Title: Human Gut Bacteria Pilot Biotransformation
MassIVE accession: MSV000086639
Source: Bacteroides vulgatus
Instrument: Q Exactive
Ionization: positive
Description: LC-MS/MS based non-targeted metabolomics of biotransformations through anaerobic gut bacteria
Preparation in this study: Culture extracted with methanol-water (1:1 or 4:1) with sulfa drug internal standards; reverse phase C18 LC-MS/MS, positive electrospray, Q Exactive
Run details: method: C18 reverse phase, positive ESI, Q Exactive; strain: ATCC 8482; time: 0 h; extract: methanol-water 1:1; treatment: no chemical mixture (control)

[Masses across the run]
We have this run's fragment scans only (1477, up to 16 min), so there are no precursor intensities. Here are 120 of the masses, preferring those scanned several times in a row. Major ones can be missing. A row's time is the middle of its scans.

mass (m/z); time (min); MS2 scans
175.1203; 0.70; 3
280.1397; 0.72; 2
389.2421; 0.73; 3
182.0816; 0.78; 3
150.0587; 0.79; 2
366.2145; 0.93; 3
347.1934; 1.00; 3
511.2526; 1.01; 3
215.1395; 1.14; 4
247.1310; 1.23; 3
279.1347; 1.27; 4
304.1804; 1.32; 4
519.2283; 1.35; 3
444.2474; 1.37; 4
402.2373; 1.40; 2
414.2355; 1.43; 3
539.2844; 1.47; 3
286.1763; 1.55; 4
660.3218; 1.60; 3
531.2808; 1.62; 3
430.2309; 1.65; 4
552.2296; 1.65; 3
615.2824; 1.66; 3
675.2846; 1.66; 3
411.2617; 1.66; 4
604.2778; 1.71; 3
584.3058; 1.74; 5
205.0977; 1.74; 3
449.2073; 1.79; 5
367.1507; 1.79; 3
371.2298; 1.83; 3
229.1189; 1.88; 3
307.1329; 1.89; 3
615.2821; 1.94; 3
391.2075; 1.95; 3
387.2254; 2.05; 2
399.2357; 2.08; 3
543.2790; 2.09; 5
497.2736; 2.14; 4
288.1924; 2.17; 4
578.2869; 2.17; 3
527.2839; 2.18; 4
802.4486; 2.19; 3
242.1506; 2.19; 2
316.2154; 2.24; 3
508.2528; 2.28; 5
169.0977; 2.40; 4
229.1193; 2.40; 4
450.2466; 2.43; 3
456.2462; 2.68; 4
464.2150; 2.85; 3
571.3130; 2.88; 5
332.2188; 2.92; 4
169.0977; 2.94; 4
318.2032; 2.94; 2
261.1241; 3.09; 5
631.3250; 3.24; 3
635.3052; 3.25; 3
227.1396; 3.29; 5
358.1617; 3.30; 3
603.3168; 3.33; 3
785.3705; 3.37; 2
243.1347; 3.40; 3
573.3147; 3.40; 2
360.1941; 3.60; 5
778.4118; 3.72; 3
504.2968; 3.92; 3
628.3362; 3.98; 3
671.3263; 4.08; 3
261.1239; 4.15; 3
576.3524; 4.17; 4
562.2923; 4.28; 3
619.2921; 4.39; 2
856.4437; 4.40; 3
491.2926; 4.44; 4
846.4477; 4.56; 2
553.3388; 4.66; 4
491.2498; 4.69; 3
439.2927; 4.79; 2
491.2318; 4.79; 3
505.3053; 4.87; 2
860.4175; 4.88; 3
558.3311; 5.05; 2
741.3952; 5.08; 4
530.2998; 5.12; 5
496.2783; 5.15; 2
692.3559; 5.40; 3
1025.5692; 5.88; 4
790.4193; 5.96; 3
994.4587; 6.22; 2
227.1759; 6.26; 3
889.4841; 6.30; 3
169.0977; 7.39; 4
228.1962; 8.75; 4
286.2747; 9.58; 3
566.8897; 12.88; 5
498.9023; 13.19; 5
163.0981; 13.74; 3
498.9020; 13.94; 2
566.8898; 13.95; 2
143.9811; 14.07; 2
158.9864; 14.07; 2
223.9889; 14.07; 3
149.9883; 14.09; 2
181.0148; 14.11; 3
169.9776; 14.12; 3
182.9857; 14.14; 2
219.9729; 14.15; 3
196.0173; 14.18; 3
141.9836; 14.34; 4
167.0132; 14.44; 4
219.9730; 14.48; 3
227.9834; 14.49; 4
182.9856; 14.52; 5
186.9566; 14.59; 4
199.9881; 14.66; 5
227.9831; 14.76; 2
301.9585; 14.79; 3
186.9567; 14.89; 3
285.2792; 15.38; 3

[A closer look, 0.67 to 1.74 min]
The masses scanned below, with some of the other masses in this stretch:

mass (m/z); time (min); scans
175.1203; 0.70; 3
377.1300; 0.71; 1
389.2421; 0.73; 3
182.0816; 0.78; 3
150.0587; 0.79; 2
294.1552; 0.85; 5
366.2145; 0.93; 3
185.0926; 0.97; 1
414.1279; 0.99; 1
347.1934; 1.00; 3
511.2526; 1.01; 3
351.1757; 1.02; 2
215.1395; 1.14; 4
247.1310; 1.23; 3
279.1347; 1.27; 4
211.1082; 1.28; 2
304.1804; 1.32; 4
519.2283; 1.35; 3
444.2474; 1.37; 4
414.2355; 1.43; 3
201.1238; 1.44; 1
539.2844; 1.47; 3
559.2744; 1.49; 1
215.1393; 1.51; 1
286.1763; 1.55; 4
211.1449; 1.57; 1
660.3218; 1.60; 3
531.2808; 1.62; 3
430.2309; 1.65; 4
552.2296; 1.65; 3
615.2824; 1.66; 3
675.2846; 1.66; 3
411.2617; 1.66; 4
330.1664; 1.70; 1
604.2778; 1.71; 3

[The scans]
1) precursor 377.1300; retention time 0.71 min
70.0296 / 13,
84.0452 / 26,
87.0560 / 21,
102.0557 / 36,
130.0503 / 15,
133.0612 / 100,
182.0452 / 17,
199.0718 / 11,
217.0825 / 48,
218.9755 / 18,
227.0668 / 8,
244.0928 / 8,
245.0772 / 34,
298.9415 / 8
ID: Ion C13H21N4O9+, likely [M+H]+ of C13H20N4O9; structure open.
Peaks:
- m/z 70.0296 C3H4NO+
- m/z 84.0452 C4H6NO+
- m/z 87.0560 C3H7N2O+
- m/z 102.0557 C4H8NO2+
- m/z 130.0503 C5H8NO3+
- m/z 133.0612 C4H9N2O3+
- m/z 182.0452 C8H8NO4+
- m/z 199.0718 C8H11N2O4+
- m/z 217.0825 C8H13N2O5+
- m/z 227.0668 C9H11N2O5+
- m/z 244.0928 C9H14N3O5+
- m/z 245.0772 C9H13N2O6+
Possible structures for C13H20N4O9 [M+H]+ (probability):
- 0.46 Asp-Glu-Asn, NC(=O)CC(NC(=O)C(CCC(=O)O)NC(=O)C(N)CC(=O)O)C(=O)O
- 0.03 Glu-Asp-Asn, NC(=O)CC(NC(=O)C(CC(=O)O)NC(=O)C(N)CCC(=O)O)C(=O)O
- 0.51 none of these

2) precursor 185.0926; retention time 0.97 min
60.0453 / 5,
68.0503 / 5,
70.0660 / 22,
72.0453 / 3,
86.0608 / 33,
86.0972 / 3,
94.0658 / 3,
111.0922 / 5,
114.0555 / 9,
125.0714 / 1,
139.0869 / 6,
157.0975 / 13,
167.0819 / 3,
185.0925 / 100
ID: The ion is C8H13N2O3+.
Peaks:
- m/z 60.0453 C2H6NO+
- m/z 68.0503 C4H6N+
- m/z 70.0660 C4H8N+
- m/z 72.0453 C3H6NO+
- m/z 86.0608 C4H8NO+
- m/z 86.0972 C5H12N+
- m/z 94.0658 C6H8N+
- m/z 111.0922 C6H11N2+
- m/z 114.0555 C5H8NO2+
- m/z 139.0869 C7H11N2O+
- m/z 157.0975 C7H13N2O2+
- m/z 167.0819 C8H11N2O2+
- m/z 185.0925 C8H13N2O3+ (precursor)
Possible structures for C8H12N2O3 [M+H]+ (probability):
- 0.23 S,R,R-cyclo(Ala, OHPro), CC1N=C(O)C2CC(O)CN2C1=O
- 0.04 O=C1NC(CO)C(=O)N2CCCC12
- 0.73 none of these

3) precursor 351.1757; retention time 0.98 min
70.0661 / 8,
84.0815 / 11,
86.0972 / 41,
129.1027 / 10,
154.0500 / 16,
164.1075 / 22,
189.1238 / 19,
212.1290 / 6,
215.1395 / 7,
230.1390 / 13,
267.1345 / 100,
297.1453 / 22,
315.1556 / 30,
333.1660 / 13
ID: Ion C14H27N2O8+, likely [M+H]+ of C14H26N2O8; structure open. Likely class: Carboxylic acids and derivatives.
Peaks:
- m/z 70.0661 C4H8N+
- m/z 84.0815 C5H10N+
- m/z 86.0972 C5H12N+
- m/z 129.1027 C6H13N2O+
- m/z 154.0500 C7H8NO3+
- m/z 164.1075 C10H14NO+
- m/z 189.1238 C8H17N2O3+
- m/z 212.1290 C11H18NO3+
- m/z 215.1395 C10H19N2O3+
- m/z 230.1390 C11H20NO4+
- m/z 267.1345 C13H19N2O4+
- m/z 297.1453 C14H21N2O5+
- m/z 315.1556 C14H23N2O6+
- m/z 333.1660 C14H25N2O7+
Possible structures for C14H26N2O8 [M+H]+ (probability):
- 0.10 CC(C)CC(NCC(=O)C(O)C(O)C(O)CO)C(=O)NCC(=O)O (in silico)
- 0.03 CC(C)CC(NC(C=O)C(O)C(O)C(O)CO)C(=O)NCC(=O)O (in silico)
- 0.87 none of these

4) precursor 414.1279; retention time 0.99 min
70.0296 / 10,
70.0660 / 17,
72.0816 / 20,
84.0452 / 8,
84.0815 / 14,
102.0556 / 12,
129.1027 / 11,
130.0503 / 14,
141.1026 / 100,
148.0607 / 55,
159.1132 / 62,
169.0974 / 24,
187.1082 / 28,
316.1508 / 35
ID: Ion C13H25N3O10P+, likely [M+H]+ of C13H24N3O10P; structure open.
Peaks:
- m/z 70.0296 C3H4NO+
- m/z 70.0660 C4H8N+
- m/z 72.0816 C4H10N+
- m/z 84.0452 C4H6NO+
- m/z 84.0815 C5H10N+
- m/z 102.0556 C4H8NO2+
- m/z 129.1027 C6H13N2O+
- m/z 130.0503 C5H8NO3+
- m/z 141.1026 C7H13N2O+
- m/z 148.0607 C5H10NO4+
- m/z 159.1132 C7H15N2O2+
- m/z 169.0974 C8H13N2O2+
- m/z 187.1082 C8H15N2O3+
- m/z 316.1508 C13H22N3O6+
Possible structures for C13H24N3O10P [M+H]+ (probability):
- 0.21 CC(C)C(NC(=O)C(N)COP(=O)(O)O)C(=O)NC(CCC(=O)O)C(=O)O (in silico)
- 0.79 none of these

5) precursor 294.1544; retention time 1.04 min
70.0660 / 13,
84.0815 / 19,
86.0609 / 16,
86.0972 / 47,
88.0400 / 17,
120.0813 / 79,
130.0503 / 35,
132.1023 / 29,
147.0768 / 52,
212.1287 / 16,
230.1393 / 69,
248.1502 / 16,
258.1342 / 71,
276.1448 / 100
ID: Ion C12H24NO7+, likely [M+H]+ of C12H23NO7; structure open.
Peaks:
- m/z 70.0660 C4H8N+
- m/z 84.0815 C5H10N+
- m/z 86.0609 C4H8NO+
- m/z 86.0972 C5H12N+
- m/z 88.0400 C3H6NO2+
- m/z 120.0813 C8H10N+
- m/z 130.0503 C5H8NO3+
- m/z 132.1023 C6H14NO2+
- m/z 212.1287 C11H18NO3+
- m/z 230.1393 C11H20NO4+
- m/z 248.1502 C11H22NO5+
- m/z 258.1342 C12H20NO5+
- m/z 276.1448 C12H22NO6+
Possible structures for C12H23NO7 [M+H]+ (probability):
- 0.07 CC(C)CC(NC(C=O)C(O)C(O)C(O)CO)C(=O)O
- 0.06 CC(C)CC(NCC(=O)C(O)C(O)C(O)CO)C(=O)O
- 0.87 none of these

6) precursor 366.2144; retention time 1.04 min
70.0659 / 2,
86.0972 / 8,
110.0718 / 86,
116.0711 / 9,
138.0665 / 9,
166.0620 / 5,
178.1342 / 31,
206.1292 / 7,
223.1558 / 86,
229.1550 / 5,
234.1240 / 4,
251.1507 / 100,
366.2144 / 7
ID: Ion C17H28N5O4+, likely [M+H]+ of C17H27N5O4; structure open.
Peaks:
- m/z 86.0972 C5H12N+
- m/z 110.0718 C5H8N3+
- m/z 116.0711 C5H10NO2+
- m/z 138.0665 C6H8N3O+
- m/z 166.0620 C7H8N3O2+
- m/z 178.1342 C10H16N3+
- m/z 206.1292 C11H16N3O+
- m/z 223.1558 C11H19N4O+
- m/z 229.1550 C11H21N2O3+
- m/z 251.1507 C12H19N4O2+
- m/z 366.2144 C17H28N5O4+ (precursor)
Possible structures for C17H27N5O4 [M+H]+ (probability):
- 0.44 CC(C)CC(NC(=O)C(N)Cc1cnc[nH]1)C(=O)N1CCCC1C(=O)O
- 0.16 CCC(C)C(NC(=O)C(N)Cc1cnc[nH]1)C(=O)N1CCCC1C(=O)O
- 0.40 none of these

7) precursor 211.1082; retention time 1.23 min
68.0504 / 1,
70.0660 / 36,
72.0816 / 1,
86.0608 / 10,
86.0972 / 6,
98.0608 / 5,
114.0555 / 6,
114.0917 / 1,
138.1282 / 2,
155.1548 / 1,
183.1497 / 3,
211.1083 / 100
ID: Ion C10H15N2O3+, likely [M+H]+ of C10H14N2O3; structure open.
Peaks:
- m/z 70.0660 C4H8N+
- m/z 86.0608 C4H8NO+
- m/z 86.0972 C5H12N+
- m/z 98.0608 C5H8NO+
- m/z 114.0555 C5H8NO2+
- m/z 211.1083 C10H15N2O3+ (precursor)
Possible structures for C10H14N2O3 [M+H]+ (probability):
- 0.35 Cyclic-Pro-hyp, O=C1C2CC(O)CN2C(=O)C2CCCN12
- 0.65 none of these

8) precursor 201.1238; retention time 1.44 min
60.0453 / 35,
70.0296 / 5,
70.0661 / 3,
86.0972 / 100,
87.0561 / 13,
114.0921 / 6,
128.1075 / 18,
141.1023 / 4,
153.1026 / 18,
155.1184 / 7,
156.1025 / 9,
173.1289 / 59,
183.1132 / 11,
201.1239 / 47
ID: The ion is C9H17N2O3+. Likely class: Carboxylic acids and derivatives. Possibly formed in the source.
Peaks:
- m/z 60.0453 C2H6NO+
- m/z 70.0296 C3H4NO+
- m/z 86.0972 C5H12N+
- m/z 87.0561 C3H7N2O+
- m/z 114.0921 C6H12NO+
- m/z 128.1075 C7H14NO+
- m/z 141.1023 C7H13N2O+
- m/z 153.1026 C8H13N2O+
- m/z 155.1184 C8H15N2O+
- m/z 156.1025 C8H14NO2+
- m/z 173.1289 C8H17N2O2+
- m/z 183.1132 C9H15N2O2+
- m/z 201.1239 C9H17N2O3+ (precursor)

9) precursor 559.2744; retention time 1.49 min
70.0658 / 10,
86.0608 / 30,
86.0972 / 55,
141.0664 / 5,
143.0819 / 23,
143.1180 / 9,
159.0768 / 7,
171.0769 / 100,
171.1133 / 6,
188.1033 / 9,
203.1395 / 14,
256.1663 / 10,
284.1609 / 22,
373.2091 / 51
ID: Ion C23H39N6O10+, likely [M+H]+ of C23H38N6O10; structure open. Likely class: Carboxylic acids and derivatives.
Peaks:
- m/z 70.0658 C4H8N+
- m/z 86.0608 C4H8NO+
- m/z 86.0972 C5H12N+
- m/z 141.0664 C6H9N2O2+
- m/z 143.0819 C6H11N2O2+
- m/z 143.1180 C7H15N2O+
- m/z 159.0768 C6H11N2O3+
- m/z 171.0769 C7H11N2O3+
- m/z 171.1133 C8H15N2O2+
- m/z 188.1033 C7H14N3O3+
- m/z 203.1395 C9H19N2O3+
- m/z 256.1663 C12H22N3O3+
- m/z 284.1609 C13H22N3O4+

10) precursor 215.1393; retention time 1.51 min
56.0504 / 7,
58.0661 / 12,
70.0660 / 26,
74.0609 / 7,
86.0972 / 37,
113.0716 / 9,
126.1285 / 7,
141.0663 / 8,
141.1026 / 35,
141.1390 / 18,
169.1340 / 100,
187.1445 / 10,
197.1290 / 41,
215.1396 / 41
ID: The ion is C10H19N2O3+.
Peaks:
- m/z 56.0504 C3H6N+
- m/z 58.0661 C3H8N+
- m/z 70.0660 C4H8N+
- m/z 74.0609 C3H8NO+
- m/z 86.0972 C5H12N+
- m/z 113.0716 C5H9N2O+
- m/z 126.1285 C8H16N+
- m/z 141.0663 C6H9N2O2+
- m/z 141.1026 C7H13N2O+
- m/z 141.1390 C8H17N2+
- m/z 169.1340 C9H17N2O+
- m/z 187.1445 C9H19N2O2+
- m/z 197.1290 C10H17N2O2+
- m/z 215.1396 C10H19N2O3+ (precursor)

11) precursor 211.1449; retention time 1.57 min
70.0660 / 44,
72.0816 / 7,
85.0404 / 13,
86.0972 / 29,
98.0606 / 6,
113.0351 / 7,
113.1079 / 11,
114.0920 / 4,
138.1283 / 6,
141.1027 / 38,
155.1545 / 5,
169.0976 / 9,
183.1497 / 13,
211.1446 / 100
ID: Ion C11H19N2O2+, likely [M+H]+ of C11H18N2O2; structure open. Likely class: Carboxylic acids and derivatives.
Peaks:
- m/z 70.0660 C4H8N+
- m/z 72.0816 C4H10N+
- m/z 85.0404 C3H5N2O+
- m/z 86.0972 C5H12N+
- m/z 98.0606 C5H8NO+
- m/z 113.0351 C4H5N2O2+
- m/z 113.1079 C6H13N2+
- m/z 114.0920 C6H12NO+
- m/z 138.1283 C9H16N+
- m/z 141.1027 C7H13N2O+
- m/z 155.1545 C9H19N2+
- m/z 169.0976 C8H13N2O2+
- m/z 183.1497 C10H19N2O+
- m/z 211.1446 C11H19N2O2+ (precursor)
Possible structures for C11H18N2O2 [M+H]+ (probability):
- 0.22 Cyclo(proline-leucine), CC(C)CC1NC(=O)C2CCCN2C1=O
- 0.78 none of these

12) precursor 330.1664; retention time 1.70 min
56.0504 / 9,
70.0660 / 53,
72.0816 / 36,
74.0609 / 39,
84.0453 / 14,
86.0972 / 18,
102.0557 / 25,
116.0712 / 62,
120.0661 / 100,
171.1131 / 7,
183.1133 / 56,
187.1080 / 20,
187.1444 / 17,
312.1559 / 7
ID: Ion C14H24N3O6+, likely [M+H]+ of C14H23N3O6; structure open.
Peaks:
- m/z 56.0504 C3H6N+
- m/z 70.0660 C4H8N+
- m/z 72.0816 C4H10N+
- m/z 74.0609 C3H8NO+
- m/z 84.0453 C4H6NO+
- m/z 86.0972 C5H12N+
- m/z 102.0557 C4H8NO2+
- m/z 116.0712 C5H10NO2+
- m/z 120.0661 C4H10NO3+
- m/z 171.1131 C8H15N2O2+
- m/z 183.1133 C9H15N2O2+
- m/z 187.1080 C8H15N2O3+
- m/z 187.1444 C9H19N2O2+
- m/z 312.1559 C14H22N3O5+

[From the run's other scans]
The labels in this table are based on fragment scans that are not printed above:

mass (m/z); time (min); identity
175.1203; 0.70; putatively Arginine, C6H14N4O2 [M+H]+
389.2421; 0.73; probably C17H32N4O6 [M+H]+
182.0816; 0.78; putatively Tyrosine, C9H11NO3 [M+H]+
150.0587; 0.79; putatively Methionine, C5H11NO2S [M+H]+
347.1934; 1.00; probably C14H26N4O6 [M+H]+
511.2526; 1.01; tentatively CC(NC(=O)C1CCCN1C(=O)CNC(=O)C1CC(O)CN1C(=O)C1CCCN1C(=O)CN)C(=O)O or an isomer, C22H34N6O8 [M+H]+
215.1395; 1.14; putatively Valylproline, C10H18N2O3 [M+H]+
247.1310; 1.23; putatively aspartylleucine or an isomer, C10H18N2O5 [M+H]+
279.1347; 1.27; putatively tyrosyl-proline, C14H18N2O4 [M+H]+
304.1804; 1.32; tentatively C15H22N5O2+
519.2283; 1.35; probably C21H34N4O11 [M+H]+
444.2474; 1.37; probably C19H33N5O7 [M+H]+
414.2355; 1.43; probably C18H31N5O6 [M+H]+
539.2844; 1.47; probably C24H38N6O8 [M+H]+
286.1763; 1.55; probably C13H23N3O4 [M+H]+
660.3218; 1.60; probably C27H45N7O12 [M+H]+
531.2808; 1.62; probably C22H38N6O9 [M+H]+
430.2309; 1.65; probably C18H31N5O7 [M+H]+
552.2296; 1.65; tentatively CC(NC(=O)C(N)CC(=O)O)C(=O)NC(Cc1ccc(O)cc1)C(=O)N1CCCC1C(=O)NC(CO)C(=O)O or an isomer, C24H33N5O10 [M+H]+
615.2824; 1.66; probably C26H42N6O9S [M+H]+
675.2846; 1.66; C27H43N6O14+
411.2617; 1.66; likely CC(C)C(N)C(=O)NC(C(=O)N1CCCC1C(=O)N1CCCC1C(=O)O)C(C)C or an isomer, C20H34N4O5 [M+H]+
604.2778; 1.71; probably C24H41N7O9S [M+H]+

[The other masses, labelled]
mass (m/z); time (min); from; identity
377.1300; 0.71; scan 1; probably C13H20N4O9 [M+H]+
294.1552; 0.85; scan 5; probably C12H23NO7 [M+H]+
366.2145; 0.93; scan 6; probably C17H27N5O4 [M+H]+
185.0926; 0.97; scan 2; C8H13N2O3+
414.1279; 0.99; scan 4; probably C13H24N3O10P [M+H]+
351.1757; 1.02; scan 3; probably C14H26N2O8 [M+H]+
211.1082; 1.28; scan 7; probably C10H14N2O3 [M+H]+
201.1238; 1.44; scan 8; C9H17N2O3+
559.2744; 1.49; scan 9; probably C23H38N6O10 [M+H]+
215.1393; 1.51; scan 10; C10H19N2O3+
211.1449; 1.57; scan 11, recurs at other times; probably C11H18N2O2 [M+H]+ (perhaps background, or a peak's tail)
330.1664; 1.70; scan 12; probably C14H23N3O6 [M+H]+